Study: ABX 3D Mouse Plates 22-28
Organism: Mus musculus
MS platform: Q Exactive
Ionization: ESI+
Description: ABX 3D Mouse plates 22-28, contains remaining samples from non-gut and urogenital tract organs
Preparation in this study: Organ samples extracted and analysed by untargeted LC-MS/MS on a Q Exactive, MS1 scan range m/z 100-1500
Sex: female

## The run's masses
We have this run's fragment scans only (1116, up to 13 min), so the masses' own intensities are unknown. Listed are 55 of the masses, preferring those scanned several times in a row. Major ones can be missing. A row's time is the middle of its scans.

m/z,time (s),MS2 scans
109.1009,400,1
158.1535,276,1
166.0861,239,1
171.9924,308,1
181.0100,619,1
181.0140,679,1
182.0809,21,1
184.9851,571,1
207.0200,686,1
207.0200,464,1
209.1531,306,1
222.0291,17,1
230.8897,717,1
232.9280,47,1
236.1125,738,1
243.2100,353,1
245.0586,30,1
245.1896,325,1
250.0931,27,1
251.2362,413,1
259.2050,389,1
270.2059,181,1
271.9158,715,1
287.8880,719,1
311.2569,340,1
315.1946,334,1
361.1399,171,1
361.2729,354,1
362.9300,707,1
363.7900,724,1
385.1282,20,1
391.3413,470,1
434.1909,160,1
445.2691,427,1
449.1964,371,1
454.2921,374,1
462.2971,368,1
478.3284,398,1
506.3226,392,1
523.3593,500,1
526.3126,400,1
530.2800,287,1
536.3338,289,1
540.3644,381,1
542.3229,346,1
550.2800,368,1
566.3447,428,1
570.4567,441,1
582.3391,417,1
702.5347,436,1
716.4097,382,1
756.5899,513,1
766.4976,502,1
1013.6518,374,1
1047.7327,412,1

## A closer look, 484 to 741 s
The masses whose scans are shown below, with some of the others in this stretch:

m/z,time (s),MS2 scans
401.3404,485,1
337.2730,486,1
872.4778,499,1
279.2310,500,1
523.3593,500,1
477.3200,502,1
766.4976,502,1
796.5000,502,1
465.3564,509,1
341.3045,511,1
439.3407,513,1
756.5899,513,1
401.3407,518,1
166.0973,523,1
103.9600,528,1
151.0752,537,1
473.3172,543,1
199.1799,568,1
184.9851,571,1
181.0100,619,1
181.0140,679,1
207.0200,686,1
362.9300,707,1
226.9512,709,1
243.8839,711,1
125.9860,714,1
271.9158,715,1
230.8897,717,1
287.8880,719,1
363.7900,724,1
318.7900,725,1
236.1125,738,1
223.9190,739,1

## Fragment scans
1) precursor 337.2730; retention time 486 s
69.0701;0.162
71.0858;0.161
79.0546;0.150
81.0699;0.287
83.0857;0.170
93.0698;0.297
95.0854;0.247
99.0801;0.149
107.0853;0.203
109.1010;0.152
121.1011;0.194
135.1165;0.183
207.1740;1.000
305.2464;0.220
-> Composition C21H37O3+; not identified further.
Assigned peaks:
  69.0701: C5H9+
  71.0858: C5H11+
  79.0546: C6H7+
  81.0699: C6H9+
  83.0857: C6H11+
  93.0698: C7H9+
  95.0854: C7H11+
  99.0801: C6H11O+
  107.0853: C8H11+
  109.1010: C8H13+
  121.1011: C9H13+
  135.1165: C10H15+
  207.1740: C14H23O+
  305.2464: C20H33O2+ (CH4O lost)

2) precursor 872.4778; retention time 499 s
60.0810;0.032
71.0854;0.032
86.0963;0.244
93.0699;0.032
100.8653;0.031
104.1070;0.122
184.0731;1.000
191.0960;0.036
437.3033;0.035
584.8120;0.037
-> Low-mass fragments fit 104.1070 C5H14NO+, 86.0963 C5H12N+.

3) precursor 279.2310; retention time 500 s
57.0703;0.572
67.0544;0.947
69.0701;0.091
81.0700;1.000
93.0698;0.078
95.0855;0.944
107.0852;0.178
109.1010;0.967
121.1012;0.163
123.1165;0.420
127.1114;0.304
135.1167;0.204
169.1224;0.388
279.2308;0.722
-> Composition C18H31O2+; not identified further. Class: Fatty Acyls.
Assigned peaks:
  57.0703: C4H9+
  67.0544: C5H7+
  69.0701: C5H9+
  81.0700: C6H9+
  93.0698: C7H9+
  95.0855: C7H11+
  107.0852: C8H11+
  109.1010: C8H13+
  121.1012: C9H13+
  123.1165: C9H15+
  127.1114: C8H15O+
  135.1167: C10H15+
  169.1224: C10H17O2+
  279.2308: precursor

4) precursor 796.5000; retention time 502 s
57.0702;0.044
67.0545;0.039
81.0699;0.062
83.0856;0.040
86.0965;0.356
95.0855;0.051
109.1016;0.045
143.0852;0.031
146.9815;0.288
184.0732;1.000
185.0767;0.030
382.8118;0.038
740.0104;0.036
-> Low-mass fragments fit 95.0855 C7H11+, 86.0965 C5H12N+, 81.0699 C6H9+.

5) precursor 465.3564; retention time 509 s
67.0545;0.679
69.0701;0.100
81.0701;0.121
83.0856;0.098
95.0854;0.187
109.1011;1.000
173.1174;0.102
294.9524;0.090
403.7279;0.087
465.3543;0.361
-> Best formula C28H48O5 as [M+H]+; not identified further.
Assigned peaks:
  67.0545: C5H7+
  69.0701: C5H9+
  81.0701: C6H9+
  83.0856: C6H11+
  95.0854: C7H11+
  109.1011: C8H13+
  173.1174: C9H17O3+
  465.3543: precursor

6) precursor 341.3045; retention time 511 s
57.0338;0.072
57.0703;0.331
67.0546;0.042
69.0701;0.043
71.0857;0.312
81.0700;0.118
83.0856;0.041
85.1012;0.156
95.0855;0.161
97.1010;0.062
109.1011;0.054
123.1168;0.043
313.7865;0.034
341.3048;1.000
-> Composition C21H41O3+; not identified further. Class: Glycerolipids.
Assigned peaks:
  57.0338: C3H5O+
  57.0703: C4H9+
  67.0546: C5H7+
  69.0701: C5H9+
  71.0857: C5H11+
  81.0700: C6H9+
  83.0856: C6H11+
  85.1012: C6H13+
  95.0855: C7H11+
  97.1010: C7H13+
  109.1011: C8H13+
  123.1168: C9H15+
  341.3048: precursor

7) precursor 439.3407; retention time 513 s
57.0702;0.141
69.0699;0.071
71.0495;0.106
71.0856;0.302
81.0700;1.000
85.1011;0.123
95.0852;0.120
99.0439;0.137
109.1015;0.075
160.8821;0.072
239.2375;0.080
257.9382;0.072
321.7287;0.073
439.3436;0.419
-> Best formula C26H46O5 as [M+H]+; not identified further.
Assigned peaks:
  57.0702: C4H9+
  69.0699: C5H9+
  71.0495: C4H7O+
  71.0856: C5H11+
  81.0700: C6H9+
  85.1011: C6H13+
  95.0852: C7H11+
  99.0439: C5H7O2+
  109.1015: C8H13+
  239.2375: C16H31O+
  439.3436: precursor

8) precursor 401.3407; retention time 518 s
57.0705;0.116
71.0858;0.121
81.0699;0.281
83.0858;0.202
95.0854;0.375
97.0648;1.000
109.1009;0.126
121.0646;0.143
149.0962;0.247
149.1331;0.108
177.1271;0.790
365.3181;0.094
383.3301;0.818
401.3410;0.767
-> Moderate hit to 7-alpha-hydroxy-4-cholesten-3-one, CC(C)CCCC(C)C1CCC2C3C(O)CC4=CC(=O)CCC4(C)C3CCC12C; C27H44O2 as [M+H]+. The formula is firmer than the structure. The spectrum does not separate it from 7alpha-Hydroxy-4-cholesten-3-one (CC(C)CCCC(C)C1CCC2C3C(O)C=C4CC(=O)CCC4(C)C3CCC12C). Class: Lipids and lipid-like molecules / Steroids and steroid derivatives.
Assigned peaks:
  71.0858: C5H11+
  81.0699: C6H9+
  83.0858: C6H11+
  95.0854: C7H11+
  97.0648: C6H9O+
  109.1009: C8H13+
  121.0646: C8H9O+
  149.0962: C10H13O+
  177.1271: C12H17O+
  383.3301: C27H43O+ (H2O lost)
  401.3410: precursor

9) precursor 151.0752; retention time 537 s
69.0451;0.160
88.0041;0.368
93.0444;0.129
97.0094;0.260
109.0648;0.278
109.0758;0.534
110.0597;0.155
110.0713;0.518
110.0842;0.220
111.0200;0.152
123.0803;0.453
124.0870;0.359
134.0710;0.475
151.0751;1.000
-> Tentative composition C9H11O2+. The call may need more than this one scan.

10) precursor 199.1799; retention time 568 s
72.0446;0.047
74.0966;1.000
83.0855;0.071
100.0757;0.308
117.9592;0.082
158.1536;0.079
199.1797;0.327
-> Ion C11H23N2O+, likely [M+H]+ of C11H22N2O; structure open. Class: Organic carbonic acids and derivatives.
Assigned peaks:
  72.0446: C3H6NO+
  74.0966: C4H12N+
  83.0855: C6H11+
  100.0757: C5H10NO+ (C6H13N lost)
  158.1536: C9H20NO+ (C2H3N lost)
  199.1797: precursor
Candidates for C11H22N2O [M+H]+, with the chance of each:
  3-cyclohexyl-1,1-diethylurea, CCN(CC)C(=O)NC1CCCCC1 (35%)
  not listed (65%)

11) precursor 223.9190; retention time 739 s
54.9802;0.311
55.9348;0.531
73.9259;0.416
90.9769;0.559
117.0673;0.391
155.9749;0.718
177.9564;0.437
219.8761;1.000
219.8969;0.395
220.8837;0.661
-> Reads as inorganic or metal-containing ion.

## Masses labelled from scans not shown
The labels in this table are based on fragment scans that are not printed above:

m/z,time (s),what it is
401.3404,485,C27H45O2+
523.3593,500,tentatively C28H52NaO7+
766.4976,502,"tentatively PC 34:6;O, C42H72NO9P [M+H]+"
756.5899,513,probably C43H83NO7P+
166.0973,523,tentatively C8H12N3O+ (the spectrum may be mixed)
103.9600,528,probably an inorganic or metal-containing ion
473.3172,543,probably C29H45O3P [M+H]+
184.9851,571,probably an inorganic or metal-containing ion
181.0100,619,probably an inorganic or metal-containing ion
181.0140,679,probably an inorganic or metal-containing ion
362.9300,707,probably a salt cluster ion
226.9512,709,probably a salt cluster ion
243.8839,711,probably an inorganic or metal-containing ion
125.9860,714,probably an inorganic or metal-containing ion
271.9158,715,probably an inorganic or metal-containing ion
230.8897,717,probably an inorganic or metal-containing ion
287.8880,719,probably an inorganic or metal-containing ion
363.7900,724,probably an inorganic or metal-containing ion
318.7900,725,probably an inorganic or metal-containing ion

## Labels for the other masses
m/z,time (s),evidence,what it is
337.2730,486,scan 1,C21H37O3+
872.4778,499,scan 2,unknown
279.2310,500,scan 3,C18H31O2+
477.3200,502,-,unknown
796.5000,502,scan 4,unknown
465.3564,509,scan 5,probably C28H48O5 [M+H]+
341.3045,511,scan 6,C21H41O3+
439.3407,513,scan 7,probably C26H46O5 [M+H]+
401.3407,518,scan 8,"tentatively 7-alpha-hydroxy-4-cholesten-3-one or an isomer, C27H44O2 [M+H]+"
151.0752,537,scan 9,tentatively C9H11O2+
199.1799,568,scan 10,probably C11H22N2O [M+H]+
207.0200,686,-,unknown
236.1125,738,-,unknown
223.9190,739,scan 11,probably an inorganic or metal-containing ion